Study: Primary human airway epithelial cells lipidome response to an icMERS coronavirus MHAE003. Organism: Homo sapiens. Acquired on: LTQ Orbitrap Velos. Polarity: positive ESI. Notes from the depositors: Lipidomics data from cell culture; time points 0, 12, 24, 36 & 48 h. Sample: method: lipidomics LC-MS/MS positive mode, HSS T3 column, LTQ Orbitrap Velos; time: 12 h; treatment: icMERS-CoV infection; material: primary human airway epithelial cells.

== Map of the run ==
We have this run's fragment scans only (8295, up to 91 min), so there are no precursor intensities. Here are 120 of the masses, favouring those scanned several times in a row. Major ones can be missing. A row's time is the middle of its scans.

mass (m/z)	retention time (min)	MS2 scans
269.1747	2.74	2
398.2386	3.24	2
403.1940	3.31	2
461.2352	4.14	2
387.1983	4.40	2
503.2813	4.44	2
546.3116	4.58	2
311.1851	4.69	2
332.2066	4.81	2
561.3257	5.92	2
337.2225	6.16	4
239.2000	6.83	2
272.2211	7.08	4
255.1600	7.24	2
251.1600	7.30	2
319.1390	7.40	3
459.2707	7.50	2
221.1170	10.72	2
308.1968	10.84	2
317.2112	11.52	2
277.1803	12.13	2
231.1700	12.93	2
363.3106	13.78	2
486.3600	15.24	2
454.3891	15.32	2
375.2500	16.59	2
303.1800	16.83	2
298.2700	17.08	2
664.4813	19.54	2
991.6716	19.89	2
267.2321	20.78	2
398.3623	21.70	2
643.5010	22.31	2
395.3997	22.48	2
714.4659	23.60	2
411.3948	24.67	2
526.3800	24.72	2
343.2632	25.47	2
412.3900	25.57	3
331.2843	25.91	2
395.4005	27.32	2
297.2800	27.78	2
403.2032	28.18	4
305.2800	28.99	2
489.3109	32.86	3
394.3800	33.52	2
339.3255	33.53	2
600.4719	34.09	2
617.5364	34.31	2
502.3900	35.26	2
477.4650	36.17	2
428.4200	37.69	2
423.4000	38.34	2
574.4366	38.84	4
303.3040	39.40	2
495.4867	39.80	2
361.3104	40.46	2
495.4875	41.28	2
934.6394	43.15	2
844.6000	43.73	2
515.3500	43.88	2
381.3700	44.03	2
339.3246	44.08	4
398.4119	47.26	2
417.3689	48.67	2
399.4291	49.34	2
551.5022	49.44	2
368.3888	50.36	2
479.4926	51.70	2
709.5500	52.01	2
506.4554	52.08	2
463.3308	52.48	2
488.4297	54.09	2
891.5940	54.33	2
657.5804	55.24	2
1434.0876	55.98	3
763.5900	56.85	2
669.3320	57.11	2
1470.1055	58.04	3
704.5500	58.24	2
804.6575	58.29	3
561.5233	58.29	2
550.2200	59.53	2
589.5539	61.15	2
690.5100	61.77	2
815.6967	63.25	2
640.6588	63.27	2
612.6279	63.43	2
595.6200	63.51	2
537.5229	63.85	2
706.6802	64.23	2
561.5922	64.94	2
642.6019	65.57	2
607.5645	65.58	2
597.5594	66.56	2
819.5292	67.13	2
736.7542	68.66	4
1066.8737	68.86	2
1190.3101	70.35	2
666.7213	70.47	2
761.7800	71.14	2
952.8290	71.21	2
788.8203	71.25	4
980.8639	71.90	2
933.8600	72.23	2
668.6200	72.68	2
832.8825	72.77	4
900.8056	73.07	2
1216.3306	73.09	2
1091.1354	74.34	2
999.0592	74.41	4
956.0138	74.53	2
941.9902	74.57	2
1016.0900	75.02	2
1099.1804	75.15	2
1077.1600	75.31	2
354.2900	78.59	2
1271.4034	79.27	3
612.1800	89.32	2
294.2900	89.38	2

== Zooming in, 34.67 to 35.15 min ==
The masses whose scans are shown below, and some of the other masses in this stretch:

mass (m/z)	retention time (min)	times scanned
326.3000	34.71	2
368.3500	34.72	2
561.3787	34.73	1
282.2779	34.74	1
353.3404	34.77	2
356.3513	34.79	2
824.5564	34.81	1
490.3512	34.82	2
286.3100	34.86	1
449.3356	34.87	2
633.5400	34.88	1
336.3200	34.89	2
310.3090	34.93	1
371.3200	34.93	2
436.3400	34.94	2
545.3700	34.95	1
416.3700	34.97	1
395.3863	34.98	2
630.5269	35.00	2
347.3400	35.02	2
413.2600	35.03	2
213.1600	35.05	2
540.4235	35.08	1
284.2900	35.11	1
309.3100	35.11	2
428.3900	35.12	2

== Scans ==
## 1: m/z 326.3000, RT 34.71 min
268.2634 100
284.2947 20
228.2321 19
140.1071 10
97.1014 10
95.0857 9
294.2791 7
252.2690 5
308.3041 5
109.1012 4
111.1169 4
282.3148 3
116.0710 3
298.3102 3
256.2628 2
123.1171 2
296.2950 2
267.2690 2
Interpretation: By mass alone: 97.1014 C7H13+, 95.0857 C7H11+.

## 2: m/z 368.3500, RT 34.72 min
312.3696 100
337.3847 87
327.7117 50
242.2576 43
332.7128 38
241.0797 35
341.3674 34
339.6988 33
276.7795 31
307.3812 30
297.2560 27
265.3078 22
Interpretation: Best ion formula, uncertain: C23H46NO2+. This scan alone may not settle the call. Much of the strong signal is not assigned to this ion.

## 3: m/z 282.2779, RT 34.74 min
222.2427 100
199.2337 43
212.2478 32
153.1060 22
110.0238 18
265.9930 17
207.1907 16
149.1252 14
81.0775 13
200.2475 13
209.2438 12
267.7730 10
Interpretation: Best ion formula, uncertain: C18H36NO+. This scan alone may not settle the call. Much of the strong signal is not assigned to this ion.

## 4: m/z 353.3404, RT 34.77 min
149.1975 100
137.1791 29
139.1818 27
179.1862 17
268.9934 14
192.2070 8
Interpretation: Composition C23H45O2+; not identified further. This scan alone may not settle the call. Much of the strong signal is not assigned to this ion.

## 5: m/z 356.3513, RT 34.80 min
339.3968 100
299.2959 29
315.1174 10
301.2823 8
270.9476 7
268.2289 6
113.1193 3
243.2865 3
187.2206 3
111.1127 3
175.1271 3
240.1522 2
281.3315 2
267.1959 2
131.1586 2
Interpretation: Composition C22H46NO2+; not identified further. Much of the strong signal is not assigned to this ion.

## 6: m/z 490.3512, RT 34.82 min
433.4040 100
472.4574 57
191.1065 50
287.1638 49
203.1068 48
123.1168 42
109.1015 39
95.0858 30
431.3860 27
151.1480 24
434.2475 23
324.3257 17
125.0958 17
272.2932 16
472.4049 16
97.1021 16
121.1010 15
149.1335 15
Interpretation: Best ion formula, uncertain: C29H48NO5+. This scan alone may not settle the call.
Peaks: 95.0858 C7H11+; 97.1021 C7H13+; 109.1015 C8H13+; 121.1010 C9H13+; 123.1168 C9H15+; 125.0958 C8H13O+; 149.1335 C11H17+; 151.1480 C11H19+; 191.1065 C12H15O2+; 203.1068 C13H15O2+; 287.1638 C18H23O3+; 324.3257 C21H42NO+ (loss of C8H6O4)

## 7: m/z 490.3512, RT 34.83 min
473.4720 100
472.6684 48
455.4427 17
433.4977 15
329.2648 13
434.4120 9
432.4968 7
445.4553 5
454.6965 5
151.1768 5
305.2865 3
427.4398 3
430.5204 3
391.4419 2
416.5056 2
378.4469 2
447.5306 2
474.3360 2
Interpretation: Best ion formula, uncertain: C29H48NO5+. This scan alone may not settle the call. Much of the strong signal is not assigned to this ion.

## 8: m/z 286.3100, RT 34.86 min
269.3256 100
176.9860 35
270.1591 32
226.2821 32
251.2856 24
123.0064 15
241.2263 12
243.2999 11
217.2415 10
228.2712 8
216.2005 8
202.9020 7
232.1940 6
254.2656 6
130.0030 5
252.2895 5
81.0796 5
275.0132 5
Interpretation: Best ion formula, uncertain: C18H40NO+. Much of the strong signal is not assigned to this ion.

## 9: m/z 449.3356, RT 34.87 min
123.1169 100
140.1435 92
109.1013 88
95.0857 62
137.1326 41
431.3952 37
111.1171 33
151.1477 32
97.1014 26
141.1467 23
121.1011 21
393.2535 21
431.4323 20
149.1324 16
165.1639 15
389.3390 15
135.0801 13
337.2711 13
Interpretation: Candidate ion formulas, none certain: C26H45N2O4+ 0.34. By mass alone: 165.1639 C12H21+, 151.1477 C11H19+, 149.1324 C11H17+, 140.1435 C9H18N+, 137.1326 C10H17+, 123.1169 C9H15+, 121.1011 C9H13+, 111.1171 C8H15+, 109.1013 C8H13+, 97.1014 C7H13+, 95.0857 C7H11+.

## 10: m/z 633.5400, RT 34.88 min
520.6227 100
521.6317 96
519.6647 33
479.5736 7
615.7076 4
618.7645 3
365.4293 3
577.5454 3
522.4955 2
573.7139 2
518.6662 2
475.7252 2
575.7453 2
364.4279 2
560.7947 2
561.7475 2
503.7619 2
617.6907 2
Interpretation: Reads as inorganic or metal-containing ion.

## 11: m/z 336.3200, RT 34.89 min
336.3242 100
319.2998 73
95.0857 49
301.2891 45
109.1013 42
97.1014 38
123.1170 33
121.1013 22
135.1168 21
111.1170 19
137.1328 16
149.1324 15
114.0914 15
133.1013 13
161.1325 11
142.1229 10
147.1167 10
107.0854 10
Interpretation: By mass alone: 135.1168 C10H15+, 133.1013 C10H13+, 123.1170 C9H15+, 121.1013 C9H13+, 111.1170 C8H15+, 109.1013 C8H13+, 107.0854 C8H11+, 97.1014 C7H13+, 95.0857 C7H11+.

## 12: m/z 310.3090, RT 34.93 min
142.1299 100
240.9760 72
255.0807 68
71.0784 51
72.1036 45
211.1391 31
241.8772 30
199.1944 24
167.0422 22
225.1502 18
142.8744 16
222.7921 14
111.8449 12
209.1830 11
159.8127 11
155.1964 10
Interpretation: Best ion formula, uncertain: C20H40NO+. This scan alone may not settle the call. Much of the strong signal is not assigned to this ion.

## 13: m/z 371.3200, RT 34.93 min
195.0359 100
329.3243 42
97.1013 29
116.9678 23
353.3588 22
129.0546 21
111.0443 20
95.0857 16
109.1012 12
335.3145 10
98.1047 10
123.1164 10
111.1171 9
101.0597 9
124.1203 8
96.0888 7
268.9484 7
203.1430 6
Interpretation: By mass alone: 123.1164 C9H15+, 111.1171 C8H15+, 109.1012 C8H13+, 97.1013 C7H13+, 95.0857 C7H11+.

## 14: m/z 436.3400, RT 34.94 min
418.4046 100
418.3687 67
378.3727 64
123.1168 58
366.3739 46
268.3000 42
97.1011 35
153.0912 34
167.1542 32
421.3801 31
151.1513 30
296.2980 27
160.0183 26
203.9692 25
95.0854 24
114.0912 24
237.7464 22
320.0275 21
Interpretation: Composition C26H46NO4+; not identified further. This scan alone may not settle the call.

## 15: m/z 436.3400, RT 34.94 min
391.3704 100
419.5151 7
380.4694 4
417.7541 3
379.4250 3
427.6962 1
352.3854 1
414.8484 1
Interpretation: Best ion formula, uncertain: C26H46NO4+. This scan alone may not settle the call. Much of the strong signal is not assigned to this ion.

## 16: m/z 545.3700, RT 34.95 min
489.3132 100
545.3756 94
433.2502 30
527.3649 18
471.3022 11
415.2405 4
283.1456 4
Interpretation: Best ion formula, uncertain: C33H54O4P+.
Peaks: 415.2405 C25H36O3P+ (loss of C8H18O); 433.2502 C25H38O4P+ (loss of C8H16); 471.3022 C29H44O3P+ (loss of C4H10O); 489.3132 C29H46O4P+ (loss of C4H8); 527.3649 C33H52O3P+ (loss of H2O); 545.3756 precursor

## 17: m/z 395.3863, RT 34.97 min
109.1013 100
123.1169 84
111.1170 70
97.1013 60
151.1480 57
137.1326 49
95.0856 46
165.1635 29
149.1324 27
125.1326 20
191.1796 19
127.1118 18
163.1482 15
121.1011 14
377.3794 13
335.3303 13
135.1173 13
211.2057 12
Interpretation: Likely formula C26H50O2 ([M+H]+, ion C26H51O2+).
Peaks: 95.0856 C7H11+; 97.1013 C7H13+; 109.1013 C8H13+; 111.1170 C8H15+; 121.1011 C9H13+; 123.1169 C9H15+; 125.1326 C9H17+; 127.1118 C8H15O+; 135.1173 C10H15+; 137.1326 C10H17+; 149.1324 C11H17+; 151.1480 C11H19+; 163.1482 C12H19+; 165.1635 C12H21+; 191.1796 C14H23+; 211.2057 C14H27O+ (loss of C12H24O); 335.3303 C23H43O+ (loss of C3H8O); 377.3794 C26H49O+ (loss of H2O)

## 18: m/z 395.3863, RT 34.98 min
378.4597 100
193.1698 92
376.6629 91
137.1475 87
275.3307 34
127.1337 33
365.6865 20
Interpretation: Composition C26H51O2+; not identified further. This scan alone may not settle the call. Much of the strong signal is not assigned to this ion.

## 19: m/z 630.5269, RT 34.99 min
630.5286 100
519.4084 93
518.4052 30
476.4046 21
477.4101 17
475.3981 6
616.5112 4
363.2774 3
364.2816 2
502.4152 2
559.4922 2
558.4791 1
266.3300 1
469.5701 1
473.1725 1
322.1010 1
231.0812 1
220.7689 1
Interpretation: Reads as inorganic or metal-containing ion. This scan alone may not settle the call.

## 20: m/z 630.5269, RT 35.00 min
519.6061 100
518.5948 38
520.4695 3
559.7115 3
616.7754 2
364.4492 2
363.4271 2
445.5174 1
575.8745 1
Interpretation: Reads as inorganic or metal-containing ion. This scan alone may not settle the call.

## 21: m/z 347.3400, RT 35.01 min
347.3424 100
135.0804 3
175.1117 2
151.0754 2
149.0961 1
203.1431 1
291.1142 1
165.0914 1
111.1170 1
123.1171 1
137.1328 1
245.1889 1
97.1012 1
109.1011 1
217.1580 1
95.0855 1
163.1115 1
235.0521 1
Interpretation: By mass alone: 137.1328 C10H17+, 123.1171 C9H15+, 111.1170 C8H15+, 109.1011 C8H13+, 97.1012 C7H13+, 95.0855 C7H11+.

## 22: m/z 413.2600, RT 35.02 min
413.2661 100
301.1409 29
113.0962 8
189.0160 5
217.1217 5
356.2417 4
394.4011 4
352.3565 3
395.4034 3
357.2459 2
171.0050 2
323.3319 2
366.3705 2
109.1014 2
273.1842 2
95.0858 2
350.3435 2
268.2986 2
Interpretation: By mass alone: 109.1014 C8H13+, 95.0858 C7H11+.

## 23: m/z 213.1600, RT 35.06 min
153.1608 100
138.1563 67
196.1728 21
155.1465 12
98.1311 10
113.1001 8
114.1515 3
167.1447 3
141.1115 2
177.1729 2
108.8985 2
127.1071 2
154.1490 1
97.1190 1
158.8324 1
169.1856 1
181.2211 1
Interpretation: Composition C11H21N2O2+; not identified further. This scan alone may not settle the call. Much of the strong signal is not assigned to this ion.

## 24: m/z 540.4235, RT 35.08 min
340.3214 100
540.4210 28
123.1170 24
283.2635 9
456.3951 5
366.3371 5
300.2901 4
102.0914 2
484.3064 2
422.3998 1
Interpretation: Likely formula C31H57NO6 ([M+H]+, ion C31H58NO6+).
Ranked candidates for C31H57NO6 [M+H]+: CCCCCCCCCCCCCCCC(=O)OCCN1C(C)(C)CC(OC(=O)CCC(=O)O)CC1(C)C (in silico) 0.22; none of these 0.78
Peaks: 123.1170 C9H15+; 283.2635 C18H35O2+; 300.2901 C18H38NO2+; 340.3214 C21H42NO2+; 366.3371 C23H44NO2+ (loss of C8H14O4); 540.4210 precursor

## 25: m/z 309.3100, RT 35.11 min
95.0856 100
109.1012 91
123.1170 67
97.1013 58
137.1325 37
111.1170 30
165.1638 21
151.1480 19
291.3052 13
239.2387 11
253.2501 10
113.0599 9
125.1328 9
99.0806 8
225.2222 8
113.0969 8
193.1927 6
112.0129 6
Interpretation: By mass alone: 109.1012 C8H13+, 97.1013 C7H13+, 95.0856 C7H11+.

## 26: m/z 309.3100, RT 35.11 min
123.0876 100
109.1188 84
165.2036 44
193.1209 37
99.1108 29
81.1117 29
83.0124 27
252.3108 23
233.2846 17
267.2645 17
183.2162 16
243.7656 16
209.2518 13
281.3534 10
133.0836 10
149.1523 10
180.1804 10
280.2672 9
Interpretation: Losses from the precursor: C3H6 to 267.2645. By mass alone: 83.0124 C4H3O2+.

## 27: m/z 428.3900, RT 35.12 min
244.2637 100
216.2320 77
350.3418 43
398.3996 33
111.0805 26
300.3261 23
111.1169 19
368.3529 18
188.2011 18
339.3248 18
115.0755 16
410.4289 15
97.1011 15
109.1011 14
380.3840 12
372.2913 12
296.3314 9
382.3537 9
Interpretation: Candidate ion formulas, none certain: C29H50NO+ 0.13. By mass alone: 111.1169 C8H15+, 109.1011 C8H13+, 97.1011 C7H13+.

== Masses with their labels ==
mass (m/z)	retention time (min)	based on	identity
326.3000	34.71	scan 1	unknown
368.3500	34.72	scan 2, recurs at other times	tentatively C23H46NO2+ (the spectrum may be mixed) (perhaps background, or a peak's tail)
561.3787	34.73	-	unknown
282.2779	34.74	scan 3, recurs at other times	tentatively C18H36NO+ (the spectrum may be mixed) (perhaps background, or a peak's tail)
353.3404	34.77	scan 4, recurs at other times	probably C23H45O2+ (the spectrum may be mixed) (perhaps background, or a peak's tail)
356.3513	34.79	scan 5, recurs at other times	probably C22H46NO2+ (the spectrum may be mixed) (perhaps background, or a peak's tail)
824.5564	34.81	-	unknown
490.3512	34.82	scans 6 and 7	tentatively C29H48NO5+
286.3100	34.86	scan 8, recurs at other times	tentatively C18H40NO+ (the spectrum may be mixed) (perhaps background, or a peak's tail)
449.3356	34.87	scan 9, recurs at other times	unknown (perhaps background, or a peak's tail)
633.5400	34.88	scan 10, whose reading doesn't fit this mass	unknown
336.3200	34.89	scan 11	unknown
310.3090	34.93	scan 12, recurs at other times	tentatively C20H40NO+ (the spectrum may be mixed) (perhaps background, or a peak's tail)
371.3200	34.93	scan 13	unknown
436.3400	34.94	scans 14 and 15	probably C26H46NO4+
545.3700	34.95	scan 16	tentatively C33H54O4P+
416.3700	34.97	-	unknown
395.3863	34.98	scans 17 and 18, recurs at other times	probably C26H50O2 [M+H]+ (perhaps background, or a peak's tail)
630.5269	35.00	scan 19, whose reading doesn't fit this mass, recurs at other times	unknown (perhaps background, or a peak's tail)
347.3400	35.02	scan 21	unknown
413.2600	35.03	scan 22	unknown
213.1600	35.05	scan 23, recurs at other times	probably C11H21N2O2+ (the spectrum may be mixed) (perhaps background, or a peak's tail)
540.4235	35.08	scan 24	probably C31H57NO6 [M+H]+
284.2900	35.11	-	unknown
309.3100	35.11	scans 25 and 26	unknown
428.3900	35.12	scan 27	unknown